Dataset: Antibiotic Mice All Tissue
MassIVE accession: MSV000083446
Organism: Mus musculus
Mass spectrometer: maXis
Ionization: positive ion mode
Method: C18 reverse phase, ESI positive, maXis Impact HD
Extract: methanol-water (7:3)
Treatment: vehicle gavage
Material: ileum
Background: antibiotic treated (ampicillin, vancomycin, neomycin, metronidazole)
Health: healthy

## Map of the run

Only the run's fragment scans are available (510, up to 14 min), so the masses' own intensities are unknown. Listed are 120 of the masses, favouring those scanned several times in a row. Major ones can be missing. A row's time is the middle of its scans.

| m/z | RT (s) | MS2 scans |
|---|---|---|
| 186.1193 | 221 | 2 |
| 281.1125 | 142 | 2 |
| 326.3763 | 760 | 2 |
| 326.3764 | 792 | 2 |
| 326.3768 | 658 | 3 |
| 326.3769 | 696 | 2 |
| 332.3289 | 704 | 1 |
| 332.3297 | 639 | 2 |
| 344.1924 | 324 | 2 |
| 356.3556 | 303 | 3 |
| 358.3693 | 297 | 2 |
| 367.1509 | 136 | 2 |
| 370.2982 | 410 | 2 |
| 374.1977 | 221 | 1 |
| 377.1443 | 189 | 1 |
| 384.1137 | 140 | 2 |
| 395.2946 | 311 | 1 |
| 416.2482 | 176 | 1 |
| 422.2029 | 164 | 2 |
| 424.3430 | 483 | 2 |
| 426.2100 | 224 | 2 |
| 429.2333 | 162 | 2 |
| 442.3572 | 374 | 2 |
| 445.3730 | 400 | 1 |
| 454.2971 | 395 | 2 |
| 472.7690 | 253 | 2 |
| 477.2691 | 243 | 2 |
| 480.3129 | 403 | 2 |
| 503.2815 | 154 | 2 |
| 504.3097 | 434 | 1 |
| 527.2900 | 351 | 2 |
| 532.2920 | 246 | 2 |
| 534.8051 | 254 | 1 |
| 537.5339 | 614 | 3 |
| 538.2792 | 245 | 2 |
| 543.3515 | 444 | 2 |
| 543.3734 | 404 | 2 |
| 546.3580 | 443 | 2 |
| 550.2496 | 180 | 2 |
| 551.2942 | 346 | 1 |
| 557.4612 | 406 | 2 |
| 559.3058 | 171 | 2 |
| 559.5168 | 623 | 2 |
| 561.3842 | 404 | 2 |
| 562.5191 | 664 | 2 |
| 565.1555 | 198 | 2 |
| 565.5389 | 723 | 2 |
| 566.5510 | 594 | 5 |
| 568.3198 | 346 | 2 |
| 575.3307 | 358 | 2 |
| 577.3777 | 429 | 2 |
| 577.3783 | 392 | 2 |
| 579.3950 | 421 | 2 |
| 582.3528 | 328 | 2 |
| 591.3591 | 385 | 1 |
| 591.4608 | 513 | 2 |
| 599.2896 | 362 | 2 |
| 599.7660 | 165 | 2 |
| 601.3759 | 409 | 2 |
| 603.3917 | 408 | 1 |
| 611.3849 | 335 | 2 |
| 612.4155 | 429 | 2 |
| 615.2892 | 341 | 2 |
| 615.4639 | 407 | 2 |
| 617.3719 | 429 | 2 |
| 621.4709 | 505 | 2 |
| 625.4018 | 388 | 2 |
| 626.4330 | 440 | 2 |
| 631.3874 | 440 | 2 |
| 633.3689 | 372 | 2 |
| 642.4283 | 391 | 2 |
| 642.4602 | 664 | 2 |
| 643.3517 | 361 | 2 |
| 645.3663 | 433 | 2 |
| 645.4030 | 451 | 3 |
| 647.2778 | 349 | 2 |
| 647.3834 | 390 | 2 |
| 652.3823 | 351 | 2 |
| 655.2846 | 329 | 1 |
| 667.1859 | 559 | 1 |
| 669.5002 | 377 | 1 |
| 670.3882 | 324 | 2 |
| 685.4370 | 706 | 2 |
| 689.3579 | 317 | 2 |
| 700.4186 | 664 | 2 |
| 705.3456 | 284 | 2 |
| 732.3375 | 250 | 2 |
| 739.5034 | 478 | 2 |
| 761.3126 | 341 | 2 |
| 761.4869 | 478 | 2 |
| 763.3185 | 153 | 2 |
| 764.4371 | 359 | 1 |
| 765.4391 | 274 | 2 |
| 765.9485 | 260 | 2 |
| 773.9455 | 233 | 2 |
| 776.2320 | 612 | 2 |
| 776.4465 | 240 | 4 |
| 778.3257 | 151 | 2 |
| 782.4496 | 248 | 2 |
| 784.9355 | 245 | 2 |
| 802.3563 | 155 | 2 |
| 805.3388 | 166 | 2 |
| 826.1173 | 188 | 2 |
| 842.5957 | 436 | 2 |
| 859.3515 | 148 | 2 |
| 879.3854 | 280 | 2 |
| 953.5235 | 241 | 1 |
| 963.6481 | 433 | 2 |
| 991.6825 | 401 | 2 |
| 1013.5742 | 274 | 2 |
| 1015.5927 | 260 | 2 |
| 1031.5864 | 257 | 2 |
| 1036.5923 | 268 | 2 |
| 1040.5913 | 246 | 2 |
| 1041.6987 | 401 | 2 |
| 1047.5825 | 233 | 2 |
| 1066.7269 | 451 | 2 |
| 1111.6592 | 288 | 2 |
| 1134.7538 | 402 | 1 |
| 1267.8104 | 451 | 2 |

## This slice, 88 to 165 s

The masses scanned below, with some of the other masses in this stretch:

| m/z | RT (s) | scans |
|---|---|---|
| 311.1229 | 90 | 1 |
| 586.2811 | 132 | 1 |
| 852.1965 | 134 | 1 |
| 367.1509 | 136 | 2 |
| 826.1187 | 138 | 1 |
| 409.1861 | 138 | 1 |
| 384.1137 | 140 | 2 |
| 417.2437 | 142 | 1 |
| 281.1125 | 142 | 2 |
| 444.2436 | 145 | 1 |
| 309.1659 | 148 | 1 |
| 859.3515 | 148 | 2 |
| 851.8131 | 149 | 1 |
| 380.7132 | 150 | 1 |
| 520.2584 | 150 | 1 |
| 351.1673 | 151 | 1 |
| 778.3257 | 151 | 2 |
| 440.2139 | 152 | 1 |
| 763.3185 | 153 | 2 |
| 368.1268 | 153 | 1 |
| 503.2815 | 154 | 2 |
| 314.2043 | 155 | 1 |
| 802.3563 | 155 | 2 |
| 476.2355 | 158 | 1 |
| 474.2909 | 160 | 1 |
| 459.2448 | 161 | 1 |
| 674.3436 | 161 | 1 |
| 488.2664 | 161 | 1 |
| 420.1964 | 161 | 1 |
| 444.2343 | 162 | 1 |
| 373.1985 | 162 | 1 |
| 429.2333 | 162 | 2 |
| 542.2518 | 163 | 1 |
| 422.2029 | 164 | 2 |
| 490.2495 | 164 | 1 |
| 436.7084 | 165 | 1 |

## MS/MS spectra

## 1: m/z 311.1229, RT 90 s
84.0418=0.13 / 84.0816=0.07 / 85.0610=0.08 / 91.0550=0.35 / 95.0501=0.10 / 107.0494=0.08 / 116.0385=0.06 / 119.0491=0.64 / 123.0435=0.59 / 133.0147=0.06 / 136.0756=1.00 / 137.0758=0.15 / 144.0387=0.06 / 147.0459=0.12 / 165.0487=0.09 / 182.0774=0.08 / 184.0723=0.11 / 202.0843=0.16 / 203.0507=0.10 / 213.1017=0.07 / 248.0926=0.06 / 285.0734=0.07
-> Likely Glutamyltyrosine, NC(CCC(=O)NC(Cc1ccc(O)cc1)C(=O)O)C(=O)O (C14H18N2O6, [M+H]+). Class: Carboxylic acids and derivatives.
Ranked candidates for C14H18N2O6 [M+H]+: Glutamyltyrosine, NC(CCC(=O)NC(Cc1ccc(O)cc1)C(=O)O)C(=O)O: 0.74; alpha-Glutamyl-Tyrosine, NC(CCC(=O)O)C(=O)NC(Cc1ccc(O)cc1)C(=O)O: 0.03; not listed: 0.23

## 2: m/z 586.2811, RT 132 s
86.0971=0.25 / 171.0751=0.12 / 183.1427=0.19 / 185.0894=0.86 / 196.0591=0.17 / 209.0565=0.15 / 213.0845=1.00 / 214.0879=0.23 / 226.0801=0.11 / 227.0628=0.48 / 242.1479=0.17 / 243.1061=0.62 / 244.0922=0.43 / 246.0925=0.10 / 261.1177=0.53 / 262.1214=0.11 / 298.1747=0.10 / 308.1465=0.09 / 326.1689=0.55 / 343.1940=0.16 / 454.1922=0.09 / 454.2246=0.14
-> C24H40N7O10+; most likely C24H39N7O10 as [M+H]+. No structure assigned. Class: Polypeptides. A better scan would help confirm this.

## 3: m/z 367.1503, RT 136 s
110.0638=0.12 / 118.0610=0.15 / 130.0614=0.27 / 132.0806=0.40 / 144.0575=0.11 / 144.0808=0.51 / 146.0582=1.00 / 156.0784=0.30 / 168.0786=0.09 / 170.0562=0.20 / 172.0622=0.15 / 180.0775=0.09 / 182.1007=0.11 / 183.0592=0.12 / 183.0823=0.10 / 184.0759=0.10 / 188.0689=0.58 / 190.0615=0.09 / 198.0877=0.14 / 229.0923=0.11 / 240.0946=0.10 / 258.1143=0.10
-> C17H23N2O7+; most likely C17H22N2O7 as [M+H]+. No structure assigned.
Ranked candidates for C17H22N2O7 [M+H]+: 1-beta-D-Glucopyranosyl-L-tryptophan, NC(Cc1cn(C2OC(CO)C(O)C(O)C2O)c2ccccc12)C(=O)O: 0.15; O=C(O)C(Cc1c[nH]c2ccccc12)NCC(=O)C(O)C(O)C(O)CO: 0.04; N-(1-Deoxy-1-fructosyl)tryptophan, O=C(O)C(Cc1c[nH]c2ccccc12)NCC1(O)OC(CO)C(O)C1O: 0.03; not listed: 0.78

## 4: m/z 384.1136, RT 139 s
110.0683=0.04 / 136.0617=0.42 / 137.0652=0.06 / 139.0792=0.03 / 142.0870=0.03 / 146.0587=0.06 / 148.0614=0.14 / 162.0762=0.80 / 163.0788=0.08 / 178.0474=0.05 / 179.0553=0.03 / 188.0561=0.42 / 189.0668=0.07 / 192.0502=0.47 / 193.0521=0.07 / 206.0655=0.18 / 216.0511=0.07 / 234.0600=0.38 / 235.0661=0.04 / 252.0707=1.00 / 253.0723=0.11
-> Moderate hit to S-N6-succinyladenosine, O=C(O)CC(Nc1ncnc2c1ncn2C1OC(CO)C(O)C1O)C(=O)O; C14H17N5O8 as [M+H]+. The formula is firmer than the structure. Compound class: Nucleosides, nucleotides, and analogues / Purine nucleosides.

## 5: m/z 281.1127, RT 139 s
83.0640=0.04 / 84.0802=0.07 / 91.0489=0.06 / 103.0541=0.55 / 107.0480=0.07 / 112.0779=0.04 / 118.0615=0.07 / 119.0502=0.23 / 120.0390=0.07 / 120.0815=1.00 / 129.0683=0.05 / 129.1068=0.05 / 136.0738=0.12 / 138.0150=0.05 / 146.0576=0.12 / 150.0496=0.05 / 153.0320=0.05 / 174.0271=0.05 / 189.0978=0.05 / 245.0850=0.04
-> C13H17N2O5+; most likely C13H16N2O5 as [M+H]+. No structure assigned. Class: Carboxylic acids and derivatives.
Ranked candidates for C13H16N2O5 [M+H]+: H-phe-asp-oh, NC(Cc1ccccc1)C(=O)NC(CC(=O)O)C(=O)O: 0.23; Asp-Phe, NC(CC(=O)O)C(=O)NC(Cc1ccccc1)C(=O)O: 0.04; CC(NC(=O)NC(Cc1ccccc1)C(=O)O)C(=O)O (in silico): 0.03; not listed: 0.70

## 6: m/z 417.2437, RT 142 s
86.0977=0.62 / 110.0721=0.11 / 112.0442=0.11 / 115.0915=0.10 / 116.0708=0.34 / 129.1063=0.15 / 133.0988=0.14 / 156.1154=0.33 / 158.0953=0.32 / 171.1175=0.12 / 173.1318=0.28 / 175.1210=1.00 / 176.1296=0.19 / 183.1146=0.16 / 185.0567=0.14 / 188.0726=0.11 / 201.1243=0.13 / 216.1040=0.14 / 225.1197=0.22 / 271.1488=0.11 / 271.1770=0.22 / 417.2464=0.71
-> Tentative composition C17H33N6O6+.
Ranked candidates for C17H32N6O6 [M+H]+: CC(C)CC(NC(=O)CCC(N)C(=O)O)C(=O)NC(CCCN=C(N)N)C(=O)O: 0.23; glutamylleucylarginine, CC(C)CC(NC(=O)C(N)CCC(=O)O)C(=O)NC(CCCN=C(N)N)C(=O)O: 0.04; not listed: 0.73

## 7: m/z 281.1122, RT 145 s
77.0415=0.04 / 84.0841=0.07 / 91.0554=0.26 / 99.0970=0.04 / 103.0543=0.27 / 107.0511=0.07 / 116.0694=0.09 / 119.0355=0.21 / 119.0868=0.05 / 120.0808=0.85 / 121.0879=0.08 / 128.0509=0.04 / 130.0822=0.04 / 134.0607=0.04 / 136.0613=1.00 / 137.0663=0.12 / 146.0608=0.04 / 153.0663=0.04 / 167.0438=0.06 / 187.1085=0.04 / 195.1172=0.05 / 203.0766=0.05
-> Tentative composition C13H17N2O5+.
Ranked candidates for C13H16N2O5 [M+H]+: H-phe-asp-oh, NC(Cc1ccccc1)C(=O)NC(CC(=O)O)C(=O)O: 0.23; Asp-Phe, NC(CC(=O)O)C(=O)NC(Cc1ccccc1)C(=O)O: 0.08; not listed: 0.69

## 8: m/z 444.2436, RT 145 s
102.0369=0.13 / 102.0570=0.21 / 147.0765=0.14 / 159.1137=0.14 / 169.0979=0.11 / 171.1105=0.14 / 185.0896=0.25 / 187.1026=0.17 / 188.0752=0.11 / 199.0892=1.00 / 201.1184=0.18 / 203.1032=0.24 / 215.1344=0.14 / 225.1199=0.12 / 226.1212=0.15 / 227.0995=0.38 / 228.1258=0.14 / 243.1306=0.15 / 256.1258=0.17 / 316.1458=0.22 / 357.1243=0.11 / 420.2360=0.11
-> Tentative composition C19H34N5O7+. The call may need more than this one scan.

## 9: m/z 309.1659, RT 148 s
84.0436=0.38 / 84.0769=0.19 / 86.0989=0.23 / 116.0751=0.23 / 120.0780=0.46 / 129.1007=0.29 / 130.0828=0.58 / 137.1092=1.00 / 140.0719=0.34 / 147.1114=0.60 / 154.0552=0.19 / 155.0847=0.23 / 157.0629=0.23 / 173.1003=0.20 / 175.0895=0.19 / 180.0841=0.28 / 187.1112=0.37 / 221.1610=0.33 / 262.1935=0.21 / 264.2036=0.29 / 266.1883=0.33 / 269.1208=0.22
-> Tentative composition C12H25N2O7+. The call may need more than this one scan.

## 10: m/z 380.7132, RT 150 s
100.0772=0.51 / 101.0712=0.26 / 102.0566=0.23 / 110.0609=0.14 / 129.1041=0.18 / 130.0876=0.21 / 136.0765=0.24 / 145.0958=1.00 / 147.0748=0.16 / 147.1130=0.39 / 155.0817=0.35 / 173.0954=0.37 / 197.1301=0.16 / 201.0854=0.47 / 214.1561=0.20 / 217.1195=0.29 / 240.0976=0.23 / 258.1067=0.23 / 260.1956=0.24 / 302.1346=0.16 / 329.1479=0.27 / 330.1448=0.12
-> By mass alone: 145.0958 C6H13N2O2+, 130.0876 C6H12NO2+, 102.0566 C4H8NO2+, 101.0712 C4H9N2O+, 100.0772 C5H10NO+. No confident formula. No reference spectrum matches.

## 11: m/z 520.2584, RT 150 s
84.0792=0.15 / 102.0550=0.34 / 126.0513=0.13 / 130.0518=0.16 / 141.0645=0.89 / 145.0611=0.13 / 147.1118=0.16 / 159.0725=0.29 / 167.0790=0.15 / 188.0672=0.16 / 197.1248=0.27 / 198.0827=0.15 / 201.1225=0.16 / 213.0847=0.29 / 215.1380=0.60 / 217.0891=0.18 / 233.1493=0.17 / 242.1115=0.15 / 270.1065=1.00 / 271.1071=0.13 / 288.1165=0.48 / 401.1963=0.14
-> C21H38N5O10+; most likely C21H37N5O10 as [M+H]+. No structure assigned. A better scan would help confirm this.

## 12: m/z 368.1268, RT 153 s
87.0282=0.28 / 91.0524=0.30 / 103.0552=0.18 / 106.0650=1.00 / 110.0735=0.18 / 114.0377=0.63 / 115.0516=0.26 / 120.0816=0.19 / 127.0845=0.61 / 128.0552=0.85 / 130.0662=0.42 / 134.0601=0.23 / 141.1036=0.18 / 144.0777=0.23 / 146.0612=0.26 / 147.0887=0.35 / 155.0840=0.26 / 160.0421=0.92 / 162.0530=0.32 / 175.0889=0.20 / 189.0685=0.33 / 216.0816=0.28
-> Tentative composition C16H22N3O5S+.
Ranked candidates for C16H21N3O5S [M+H]+: CC1(C)SC(C(NC(=O)C(N)c2ccccc2)C(=O)O)NC1C(=O)O: 0.23; CC1(C)SC(C(C=O)NC(=O)C(N)c2ccc(O)cc2)NC1C(=O)O: 0.04; not listed: 0.73

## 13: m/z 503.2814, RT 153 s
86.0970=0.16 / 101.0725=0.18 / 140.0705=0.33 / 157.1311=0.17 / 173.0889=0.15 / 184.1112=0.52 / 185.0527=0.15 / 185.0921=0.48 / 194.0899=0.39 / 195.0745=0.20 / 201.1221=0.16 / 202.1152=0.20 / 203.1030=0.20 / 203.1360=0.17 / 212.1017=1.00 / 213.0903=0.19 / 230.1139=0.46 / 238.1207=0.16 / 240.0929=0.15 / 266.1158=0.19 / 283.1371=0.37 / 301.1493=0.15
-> C21H39N6O8+; most likely C21H38N6O8 as [M+H]+. No structure assigned. Class: Carboxylic acids and derivatives.
Ranked candidates for C21H38N6O8 [M+H]+: CC(C)CC(NC(=O)C(C)NC(=O)C(NC(=O)C(N)CCC(N)=O)C(C)O)C(=O)NC(C)C(=O)O (in silico): 0.13; not listed: 0.87

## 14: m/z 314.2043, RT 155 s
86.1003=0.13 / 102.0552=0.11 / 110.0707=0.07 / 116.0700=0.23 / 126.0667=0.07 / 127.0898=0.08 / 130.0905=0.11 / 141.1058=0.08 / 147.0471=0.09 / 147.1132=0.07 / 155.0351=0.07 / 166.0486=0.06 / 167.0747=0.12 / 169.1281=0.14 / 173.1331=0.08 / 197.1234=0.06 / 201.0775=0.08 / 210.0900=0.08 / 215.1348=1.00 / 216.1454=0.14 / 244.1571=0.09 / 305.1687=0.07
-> By mass alone: 116.0700 C5H10NO2+, 102.0552 C4H8NO2+. No confident formula. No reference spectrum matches.

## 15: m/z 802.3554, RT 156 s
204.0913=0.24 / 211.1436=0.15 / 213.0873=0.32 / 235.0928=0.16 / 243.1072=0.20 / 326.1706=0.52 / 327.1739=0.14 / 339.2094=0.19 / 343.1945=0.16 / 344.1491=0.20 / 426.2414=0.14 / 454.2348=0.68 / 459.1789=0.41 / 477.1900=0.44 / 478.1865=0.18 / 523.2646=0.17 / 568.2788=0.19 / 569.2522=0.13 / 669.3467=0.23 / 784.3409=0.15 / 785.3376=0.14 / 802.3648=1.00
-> Precursor loses H2O to 784.3409. No confident formula. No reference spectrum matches.

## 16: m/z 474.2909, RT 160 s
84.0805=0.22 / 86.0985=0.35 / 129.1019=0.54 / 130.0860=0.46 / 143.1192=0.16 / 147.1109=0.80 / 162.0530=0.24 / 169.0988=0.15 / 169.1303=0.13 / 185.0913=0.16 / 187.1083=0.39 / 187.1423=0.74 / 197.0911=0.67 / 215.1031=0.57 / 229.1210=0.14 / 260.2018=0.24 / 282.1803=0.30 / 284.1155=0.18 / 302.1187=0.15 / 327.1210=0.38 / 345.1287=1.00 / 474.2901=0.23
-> Tentative composition C21H40N5O7+. The call may need more than this one scan.

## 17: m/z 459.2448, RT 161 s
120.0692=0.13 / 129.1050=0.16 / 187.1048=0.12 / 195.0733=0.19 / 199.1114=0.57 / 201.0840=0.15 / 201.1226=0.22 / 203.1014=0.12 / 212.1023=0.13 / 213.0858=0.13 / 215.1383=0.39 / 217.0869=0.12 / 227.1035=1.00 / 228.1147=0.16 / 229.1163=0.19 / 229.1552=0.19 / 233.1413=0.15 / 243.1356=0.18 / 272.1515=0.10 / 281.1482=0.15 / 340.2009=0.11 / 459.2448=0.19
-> Formula candidates: C20H35N4O8+ 0.36. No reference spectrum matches.

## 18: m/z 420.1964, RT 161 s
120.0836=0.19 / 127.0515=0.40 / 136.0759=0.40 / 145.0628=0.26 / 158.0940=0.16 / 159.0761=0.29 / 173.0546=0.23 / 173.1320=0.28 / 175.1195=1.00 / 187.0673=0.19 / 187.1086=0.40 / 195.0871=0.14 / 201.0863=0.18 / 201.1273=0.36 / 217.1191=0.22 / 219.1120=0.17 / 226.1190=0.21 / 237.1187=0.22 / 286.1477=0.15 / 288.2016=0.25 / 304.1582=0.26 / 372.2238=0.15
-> Precursor loses C8H13NO5 to 217.1191. No confident formula. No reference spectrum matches.

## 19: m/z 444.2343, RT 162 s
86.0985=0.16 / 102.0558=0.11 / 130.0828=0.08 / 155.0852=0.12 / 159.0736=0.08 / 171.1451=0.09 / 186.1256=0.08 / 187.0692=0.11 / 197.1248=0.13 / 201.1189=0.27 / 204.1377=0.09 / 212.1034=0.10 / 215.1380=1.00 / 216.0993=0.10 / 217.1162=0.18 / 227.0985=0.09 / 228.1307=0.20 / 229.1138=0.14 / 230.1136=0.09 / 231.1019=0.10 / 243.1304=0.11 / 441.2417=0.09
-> By mass alone: 102.0558 C4H8NO2+. No confident formula. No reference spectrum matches.

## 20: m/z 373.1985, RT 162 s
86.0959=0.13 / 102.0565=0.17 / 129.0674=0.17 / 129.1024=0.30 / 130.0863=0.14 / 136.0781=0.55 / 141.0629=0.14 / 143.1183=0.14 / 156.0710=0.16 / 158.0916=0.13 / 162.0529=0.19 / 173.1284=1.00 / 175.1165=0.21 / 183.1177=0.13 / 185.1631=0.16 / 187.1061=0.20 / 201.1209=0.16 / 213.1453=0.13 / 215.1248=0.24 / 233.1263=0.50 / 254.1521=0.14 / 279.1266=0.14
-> By mass alone: 102.0565 C4H8NO2+, 86.0959 C5H12N+. No confident formula. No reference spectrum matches.

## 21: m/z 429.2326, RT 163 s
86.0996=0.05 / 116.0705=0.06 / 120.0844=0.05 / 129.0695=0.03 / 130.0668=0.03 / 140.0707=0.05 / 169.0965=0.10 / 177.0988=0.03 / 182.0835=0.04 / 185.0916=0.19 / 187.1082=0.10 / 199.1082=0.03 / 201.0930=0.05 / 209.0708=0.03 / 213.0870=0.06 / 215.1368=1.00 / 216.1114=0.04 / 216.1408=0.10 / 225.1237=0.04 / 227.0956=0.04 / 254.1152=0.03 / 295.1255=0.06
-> C19H33N4O7+; most likely C19H32N4O7 as [M+H]+. No structure assigned. Much of the strong signal is not assigned to this ion.

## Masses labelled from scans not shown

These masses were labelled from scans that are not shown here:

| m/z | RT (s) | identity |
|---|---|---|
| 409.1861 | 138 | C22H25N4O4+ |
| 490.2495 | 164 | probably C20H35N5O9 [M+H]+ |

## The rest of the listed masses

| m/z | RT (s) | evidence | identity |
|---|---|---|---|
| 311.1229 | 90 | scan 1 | likely Glutamyltyrosine, C14H18N2O6 [M+H]+ |
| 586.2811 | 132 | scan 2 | probably C24H39N7O10 [M+H]+ |
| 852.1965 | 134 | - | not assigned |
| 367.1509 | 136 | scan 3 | probably C17H22N2O7 [M+H]+ |
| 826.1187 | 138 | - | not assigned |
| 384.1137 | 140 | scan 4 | tentatively S-N6-succinyladenosine or an isomer, C14H17N5O8 [M+H]+ |
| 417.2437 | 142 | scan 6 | tentatively C17H33N6O6+ |
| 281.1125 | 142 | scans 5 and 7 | probably C13H16N2O5 [M+H]+ |
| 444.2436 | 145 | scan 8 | tentatively C19H34N5O7+ |
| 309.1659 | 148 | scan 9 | tentatively C12H25N2O7+ |
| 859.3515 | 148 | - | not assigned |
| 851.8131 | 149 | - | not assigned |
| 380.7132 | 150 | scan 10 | not assigned |
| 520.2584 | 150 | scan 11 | probably C21H37N5O10 [M+H]+ |
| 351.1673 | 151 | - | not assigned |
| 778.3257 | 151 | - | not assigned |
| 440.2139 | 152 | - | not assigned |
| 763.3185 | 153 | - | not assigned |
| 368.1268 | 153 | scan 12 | tentatively C16H22N3O5S+ |
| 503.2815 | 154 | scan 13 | probably C21H38N6O8 [M+H]+ |
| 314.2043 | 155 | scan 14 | not assigned |
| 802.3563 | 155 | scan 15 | not assigned |
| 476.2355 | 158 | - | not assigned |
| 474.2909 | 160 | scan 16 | tentatively C21H40N5O7+ |
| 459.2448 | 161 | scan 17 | not assigned |
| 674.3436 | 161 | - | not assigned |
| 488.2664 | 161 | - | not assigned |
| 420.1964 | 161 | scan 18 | not assigned |
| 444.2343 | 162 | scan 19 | not assigned |
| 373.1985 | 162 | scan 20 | not assigned |
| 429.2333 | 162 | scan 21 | probably C19H32N4O7 [M+H]+ (the spectrum may be mixed) |
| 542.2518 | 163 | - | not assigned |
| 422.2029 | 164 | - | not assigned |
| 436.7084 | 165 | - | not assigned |